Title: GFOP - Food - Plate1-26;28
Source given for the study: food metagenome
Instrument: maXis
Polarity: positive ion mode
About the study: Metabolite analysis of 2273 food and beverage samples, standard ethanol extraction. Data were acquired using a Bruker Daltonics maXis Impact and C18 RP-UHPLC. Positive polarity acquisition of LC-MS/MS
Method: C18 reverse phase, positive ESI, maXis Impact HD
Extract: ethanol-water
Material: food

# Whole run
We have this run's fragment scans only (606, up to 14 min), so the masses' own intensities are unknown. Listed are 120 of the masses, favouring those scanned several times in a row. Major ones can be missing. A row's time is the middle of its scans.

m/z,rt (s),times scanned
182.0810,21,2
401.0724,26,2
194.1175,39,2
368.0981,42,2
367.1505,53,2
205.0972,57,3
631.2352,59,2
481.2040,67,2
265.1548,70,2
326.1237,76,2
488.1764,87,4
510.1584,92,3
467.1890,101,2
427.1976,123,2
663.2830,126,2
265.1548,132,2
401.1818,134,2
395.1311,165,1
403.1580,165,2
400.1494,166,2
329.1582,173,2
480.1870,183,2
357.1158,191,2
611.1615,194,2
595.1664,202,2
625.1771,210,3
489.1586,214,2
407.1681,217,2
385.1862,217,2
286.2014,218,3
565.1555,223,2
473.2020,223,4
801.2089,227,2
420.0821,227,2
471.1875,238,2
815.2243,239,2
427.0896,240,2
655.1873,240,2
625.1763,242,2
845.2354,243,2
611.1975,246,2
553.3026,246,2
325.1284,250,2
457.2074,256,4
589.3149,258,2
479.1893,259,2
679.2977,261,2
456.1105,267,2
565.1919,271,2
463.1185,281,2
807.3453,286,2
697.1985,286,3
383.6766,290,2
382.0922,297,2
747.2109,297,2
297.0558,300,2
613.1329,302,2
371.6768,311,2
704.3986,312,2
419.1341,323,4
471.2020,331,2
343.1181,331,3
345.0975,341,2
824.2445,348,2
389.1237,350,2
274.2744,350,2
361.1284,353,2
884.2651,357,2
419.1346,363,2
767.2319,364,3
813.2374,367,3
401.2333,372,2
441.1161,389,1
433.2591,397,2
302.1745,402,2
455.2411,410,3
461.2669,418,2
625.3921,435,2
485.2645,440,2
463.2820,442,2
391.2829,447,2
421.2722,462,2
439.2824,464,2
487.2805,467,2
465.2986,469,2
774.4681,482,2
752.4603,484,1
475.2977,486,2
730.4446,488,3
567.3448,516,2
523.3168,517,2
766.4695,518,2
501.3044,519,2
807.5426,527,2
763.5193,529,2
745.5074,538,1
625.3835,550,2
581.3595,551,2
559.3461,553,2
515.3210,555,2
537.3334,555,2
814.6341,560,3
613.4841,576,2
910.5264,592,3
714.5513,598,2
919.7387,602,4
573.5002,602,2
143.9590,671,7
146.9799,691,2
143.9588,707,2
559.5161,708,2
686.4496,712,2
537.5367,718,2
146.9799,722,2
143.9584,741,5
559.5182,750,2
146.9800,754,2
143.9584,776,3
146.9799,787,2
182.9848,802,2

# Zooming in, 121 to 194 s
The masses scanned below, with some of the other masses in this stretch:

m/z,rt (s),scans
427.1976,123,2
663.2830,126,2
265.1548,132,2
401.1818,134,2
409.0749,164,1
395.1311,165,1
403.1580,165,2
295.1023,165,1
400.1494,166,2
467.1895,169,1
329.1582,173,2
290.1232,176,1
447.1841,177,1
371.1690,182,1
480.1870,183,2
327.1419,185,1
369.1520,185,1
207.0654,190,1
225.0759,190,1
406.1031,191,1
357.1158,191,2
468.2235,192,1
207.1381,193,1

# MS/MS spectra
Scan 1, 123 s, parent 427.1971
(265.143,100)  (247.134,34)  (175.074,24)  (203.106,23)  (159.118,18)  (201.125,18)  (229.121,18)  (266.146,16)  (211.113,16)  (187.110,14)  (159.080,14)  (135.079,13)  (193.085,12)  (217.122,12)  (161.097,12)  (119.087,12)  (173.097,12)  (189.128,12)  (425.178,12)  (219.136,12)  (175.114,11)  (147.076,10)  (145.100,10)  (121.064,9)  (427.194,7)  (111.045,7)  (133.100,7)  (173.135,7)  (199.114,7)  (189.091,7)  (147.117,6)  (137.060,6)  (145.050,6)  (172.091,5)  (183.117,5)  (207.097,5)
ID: C21H31O9+; most likely C21H30O9 as [M+H]+. No structure assigned.
Peak formulas, by exact mass: m/z 121.064 C8H9O+ | m/z 137.060 C8H9O2+ | m/z 145.050 C6H9O4+ | m/z 147.117 C11H15+ | m/z 159.080 C11H11O+ | m/z 161.097 C11H13O+ | m/z 173.097 C12H13O+ | m/z 175.074 C11H11O2+ | m/z 183.117 C14H15+ | m/z 189.091 C12H13O2+ | m/z 189.128 C13H17O+ | m/z 193.085 C11H13O3+ | m/z 203.106 C13H15O2+ | m/z 211.113 C15H15O+ | m/z 217.122 C14H17O2+ | m/z 229.121 C15H17O2+ | m/z 265.143 C15H21O4+ | m/z 427.194 C21H31O9+ (precursor)

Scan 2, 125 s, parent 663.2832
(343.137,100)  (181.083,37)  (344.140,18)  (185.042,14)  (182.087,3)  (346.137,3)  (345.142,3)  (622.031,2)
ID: Ranked ion formulas (unconfirmed): C33H44N4NaO7S+ 0.09.

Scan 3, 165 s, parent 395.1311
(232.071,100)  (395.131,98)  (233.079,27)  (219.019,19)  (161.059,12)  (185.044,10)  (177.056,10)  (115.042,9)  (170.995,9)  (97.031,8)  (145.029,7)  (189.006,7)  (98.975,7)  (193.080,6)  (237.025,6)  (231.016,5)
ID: [M+Na]+ of C17H24O9; probably Syringin, COc1cc(C=CCO)cc(OC)c1OC1OC(CO)C(O)C(O)C1O or a near isomer. Likely class: Organooxygen compounds. A better scan would help confirm this.
Peak formulas, by exact mass: m/z 145.029 C9H5O2+ | m/z 161.059 C10H9O2+ | m/z 185.044 C8H9O5+ | m/z 232.071 C11H13NaO4+• | m/z 233.079 C11H14NaO4+ | m/z 395.131 C17H24NaO9+ (precursor)

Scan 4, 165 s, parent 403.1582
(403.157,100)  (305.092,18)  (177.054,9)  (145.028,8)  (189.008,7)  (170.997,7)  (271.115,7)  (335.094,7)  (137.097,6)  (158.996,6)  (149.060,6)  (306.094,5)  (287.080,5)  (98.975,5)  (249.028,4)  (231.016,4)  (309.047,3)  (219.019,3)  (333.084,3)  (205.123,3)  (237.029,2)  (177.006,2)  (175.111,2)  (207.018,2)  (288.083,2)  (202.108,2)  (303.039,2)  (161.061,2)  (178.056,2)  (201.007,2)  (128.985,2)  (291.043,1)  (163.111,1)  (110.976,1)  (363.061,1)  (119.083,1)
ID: Losses from the precursor: C5H8 to 335.094, C5H8O4 to 271.115.

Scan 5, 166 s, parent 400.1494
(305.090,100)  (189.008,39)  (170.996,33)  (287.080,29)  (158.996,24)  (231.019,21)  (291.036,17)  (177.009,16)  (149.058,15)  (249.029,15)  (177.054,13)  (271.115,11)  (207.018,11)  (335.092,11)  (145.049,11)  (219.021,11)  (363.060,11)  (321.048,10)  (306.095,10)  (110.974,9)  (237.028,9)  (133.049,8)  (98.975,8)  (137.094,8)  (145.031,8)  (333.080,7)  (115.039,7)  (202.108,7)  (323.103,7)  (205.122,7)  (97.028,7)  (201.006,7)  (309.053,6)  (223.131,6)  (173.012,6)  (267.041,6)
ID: Fragments with one fitting formula: 115.039 C5H7O3+.

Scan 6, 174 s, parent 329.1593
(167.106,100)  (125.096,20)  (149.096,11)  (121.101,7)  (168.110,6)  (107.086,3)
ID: Losses from the precursor: C6H10O5 to 167.106, C6H12O6 to 149.096. Ranked ion formulas (unconfirmed): C16H25O7+ 0.80. Top candidate: [M+H]+ of C16H24O7. Assuming C16H25O7+: assigned product ions: 167.106 C10H15O2+, 149.096 C10H13O+, 125.096 C8H13O+, 121.101 C9H13+.

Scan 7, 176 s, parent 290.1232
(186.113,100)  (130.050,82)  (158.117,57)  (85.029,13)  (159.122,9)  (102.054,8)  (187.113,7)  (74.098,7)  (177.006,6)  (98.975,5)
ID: Fragments with one fitting formula: 130.050 C5H8NO3+, 102.054 C4H8NO2+.

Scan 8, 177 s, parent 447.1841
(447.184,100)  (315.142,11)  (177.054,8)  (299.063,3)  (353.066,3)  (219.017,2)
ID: Tentative composition C18H32NaO11+.
Peak formulas, by exact mass: m/z 177.054 C10H9O3+ | m/z 315.142 C13H24NaO7+ | m/z 447.184 C18H32NaO11+ (precursor)

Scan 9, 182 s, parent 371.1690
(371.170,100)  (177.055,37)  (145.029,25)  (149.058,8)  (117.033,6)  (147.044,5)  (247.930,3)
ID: Tentative composition C18H27O8+.
Peak formulas, by exact mass: m/z 117.033 C8H5O+ | m/z 145.029 C9H5O2+ | m/z 147.044 C9H7O2+ | m/z 177.055 C10H9O3+ | m/z 371.170 C18H27O8+ (precursor)

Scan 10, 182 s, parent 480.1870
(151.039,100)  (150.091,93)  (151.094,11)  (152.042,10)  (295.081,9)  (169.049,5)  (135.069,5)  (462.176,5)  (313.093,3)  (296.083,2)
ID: C23H30NO10+; most likely C23H29NO10 as [M+H]+. No structure assigned.
Peak formulas, by exact mass: m/z 150.091 C9H12NO+ | m/z 151.039 C8H7O3+ | m/z 169.049 C8H9O4+ | m/z 295.081 C14H15O7+ | m/z 462.176 C23H28NO9+
Structure candidates for C23H29NO10 [M+H]+, most likely first: CNCC(O)c1ccc(OC2OC(COC(=O)c3ccc(O)c(OC)c3)C(O)C(O)C2O)cc1 (in silico), p=0.13 | none of these, p=0.87

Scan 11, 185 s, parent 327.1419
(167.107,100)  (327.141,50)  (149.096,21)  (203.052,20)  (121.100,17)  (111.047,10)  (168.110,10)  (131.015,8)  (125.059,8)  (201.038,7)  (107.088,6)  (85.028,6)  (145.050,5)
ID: Fragments with one fitting formula: 125.059 C7H9O2+, 85.028 C4H5O2+. Ranked ion formulas (unconfirmed): C14H24NaO7+ 0.21.

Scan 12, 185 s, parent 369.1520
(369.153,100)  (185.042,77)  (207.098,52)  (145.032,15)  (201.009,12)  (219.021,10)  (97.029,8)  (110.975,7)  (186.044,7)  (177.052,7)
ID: Composition C16H26NaO8+; not identified further.
Peak formulas, by exact mass: m/z 177.052 C8H10NaO3+ | m/z 185.042 C6H10NaO5+ | m/z 207.098 C10H16NaO3+ | m/z 369.153 C16H26NaO8+ (precursor)

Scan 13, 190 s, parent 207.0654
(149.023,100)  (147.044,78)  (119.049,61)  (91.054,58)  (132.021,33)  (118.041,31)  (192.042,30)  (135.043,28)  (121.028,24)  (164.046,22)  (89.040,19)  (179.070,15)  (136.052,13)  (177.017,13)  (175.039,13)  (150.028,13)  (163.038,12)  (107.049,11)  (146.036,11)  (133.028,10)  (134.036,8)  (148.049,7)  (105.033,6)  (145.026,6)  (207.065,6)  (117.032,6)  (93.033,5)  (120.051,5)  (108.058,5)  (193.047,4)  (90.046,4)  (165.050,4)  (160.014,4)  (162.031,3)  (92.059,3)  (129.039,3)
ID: Composition C11H11O4+; not identified further. Likely class: Cinnamic acids and derivatives.
Peak formulas, by exact mass: m/z 91.054 C7H7+ | m/z 93.033 C6H5O+ | m/z 105.033 C7H5O+ | m/z 107.049 C7H7O+ | m/z 118.041 C8H6O+• | m/z 119.049 C8H7O+ | m/z 121.028 C7H5O2+ | m/z 133.028 C8H5O2+ | m/z 135.043 C8H7O2+ | m/z 136.052 C8H8O2+• | m/z 146.036 C9H6O2+• | m/z 147.044 C9H7O2+ | m/z 149.023 C8H5O3+ | m/z 163.038 C9H7O3+ | m/z 164.046 C9H8O3+• | m/z 175.039 C10H7O3+ | m/z 179.070 C10H11O3+ | m/z 192.042 C10H8O4+• | m/z 207.065 C11H11O4+ (precursor)

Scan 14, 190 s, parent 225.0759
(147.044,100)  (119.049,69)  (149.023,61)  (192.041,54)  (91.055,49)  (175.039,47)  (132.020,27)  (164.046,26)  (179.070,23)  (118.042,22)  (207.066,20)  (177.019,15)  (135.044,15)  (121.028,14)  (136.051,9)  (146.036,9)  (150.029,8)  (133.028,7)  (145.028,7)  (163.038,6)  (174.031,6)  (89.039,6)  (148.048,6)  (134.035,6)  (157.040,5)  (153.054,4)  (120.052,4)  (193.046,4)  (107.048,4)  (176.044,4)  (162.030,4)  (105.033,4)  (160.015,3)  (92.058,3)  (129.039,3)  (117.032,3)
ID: Tentative: Sinapic acid (C11H12O5, [M+H]+), COc1cc(C=CC(=O)O)cc(OC)c1O, or a close isomer. Class: Phenylpropanoids and polyketides > Cinnamic acids and derivatives.
Peak formulas, by exact mass: m/z 89.039 C7H5+ | m/z 91.055 C7H7+ | m/z 105.033 C7H5O+ | m/z 107.048 C7H7O+ | m/z 118.042 C8H6O+• | m/z 119.049 C8H7O+ | m/z 121.028 C7H5O2+ | m/z 135.044 C8H7O2+ | m/z 145.028 C9H5O2+ | m/z 147.044 C9H7O2+ | m/z 149.023 C8H5O3+ | m/z 153.054 C8H9O3+ | m/z 163.038 C9H7O3+ | m/z 164.046 C9H8O3+• | m/z 175.039 C10H7O3+ | m/z 179.070 C10H11O3+ | m/z 192.041 C10H8O4+• | m/z 207.066 C11H11O4+

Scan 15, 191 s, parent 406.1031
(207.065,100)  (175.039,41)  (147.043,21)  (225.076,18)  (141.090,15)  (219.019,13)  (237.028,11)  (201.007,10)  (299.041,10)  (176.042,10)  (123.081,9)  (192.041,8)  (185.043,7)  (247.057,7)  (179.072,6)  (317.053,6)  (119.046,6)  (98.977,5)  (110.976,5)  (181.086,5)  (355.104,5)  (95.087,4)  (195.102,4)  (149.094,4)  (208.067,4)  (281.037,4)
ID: Ion C16H19F3N3O4S+; neutral C16H18F3N3O4S, RDBE 8; structure open.
Peak formulas, by exact mass: m/z 141.090 C8H13O2+ | m/z 147.043 C9H7O2+ | m/z 179.072 C7H12FO4+ | m/z 225.076 C9H15F2O2S+ | m/z 237.028 C11H7F2N2S+ | m/z 247.057 C11H10F3O3+

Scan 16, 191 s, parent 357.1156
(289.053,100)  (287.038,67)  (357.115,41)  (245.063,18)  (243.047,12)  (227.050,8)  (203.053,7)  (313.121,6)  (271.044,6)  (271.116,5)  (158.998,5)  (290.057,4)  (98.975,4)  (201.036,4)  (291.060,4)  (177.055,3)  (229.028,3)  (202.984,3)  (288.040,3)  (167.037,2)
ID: C14H22NaO9+; most likely C14H22O9 as [M+Na]+. No structure assigned.
Peak formulas, by exact mass: m/z 203.053 C6H12NaO6+ | m/z 243.047 C8H12NaO7+ | m/z 245.063 C8H14NaO7+ | m/z 271.116 C11H20NaO6+ | m/z 287.038 C9H12NaO9+ | m/z 289.053 C9H14NaO9+ | m/z 357.115 C14H22NaO9+ (precursor)
Structure candidates for C14H22O9 [M+Na]+, most likely first: C=CC(C)(C)OC1OC(COC(=O)CC(=O)O)C(O)C(O)C1O (in silico), p=0.09 | CC(C)=CCOC1OC(COC(=O)CC(=O)O)C(O)C(O)C1O (in silico), p=0.03 | none of these, p=0.88

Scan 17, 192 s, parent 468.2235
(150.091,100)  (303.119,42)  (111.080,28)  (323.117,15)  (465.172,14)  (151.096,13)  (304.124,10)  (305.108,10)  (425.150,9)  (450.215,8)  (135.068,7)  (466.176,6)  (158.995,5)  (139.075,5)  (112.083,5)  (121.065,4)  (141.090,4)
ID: Fragments with one fitting formula: 150.091 C9H12NO+, 111.080 C7H11O+.

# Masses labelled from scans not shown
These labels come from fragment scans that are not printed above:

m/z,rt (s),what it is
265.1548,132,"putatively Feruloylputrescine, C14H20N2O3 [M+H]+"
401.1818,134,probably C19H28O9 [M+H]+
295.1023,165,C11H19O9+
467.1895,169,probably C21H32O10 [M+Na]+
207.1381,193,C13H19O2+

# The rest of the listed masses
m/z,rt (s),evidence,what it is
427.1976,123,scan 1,probably C21H30O9 [M+H]+
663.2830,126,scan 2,unknown
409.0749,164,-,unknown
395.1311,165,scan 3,"likely Syringin or an isomer, C17H24O9 [M+Na]+"
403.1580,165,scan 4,unknown
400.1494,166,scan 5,unknown
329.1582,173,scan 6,unknown
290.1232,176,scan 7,unknown
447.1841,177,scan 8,tentatively C18H32NaO11+
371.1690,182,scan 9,tentatively C18H27O8+
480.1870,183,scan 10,probably C23H29NO10 [M+H]+
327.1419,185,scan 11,unknown
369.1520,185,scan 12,C16H26NaO8+
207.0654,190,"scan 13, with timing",probably [M+H-H2O]+ of the molecule that gives 225.0759 (tentatively Sinapic acid or an isomer)
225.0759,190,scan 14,"tentatively Sinapic acid or an isomer, C11H12O5 [M+H]+"
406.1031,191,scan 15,C16H19F3N3O4S+
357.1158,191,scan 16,probably C14H22O9 [M+Na]+
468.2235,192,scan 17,unknown

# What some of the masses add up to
- At 190 s, 2 masses probably come from one molecule, tentatively Sinapic acid or an isomer (C11H12O5): 225.0759 [M+H]+ and 207.0654 [M+H-H2O]+.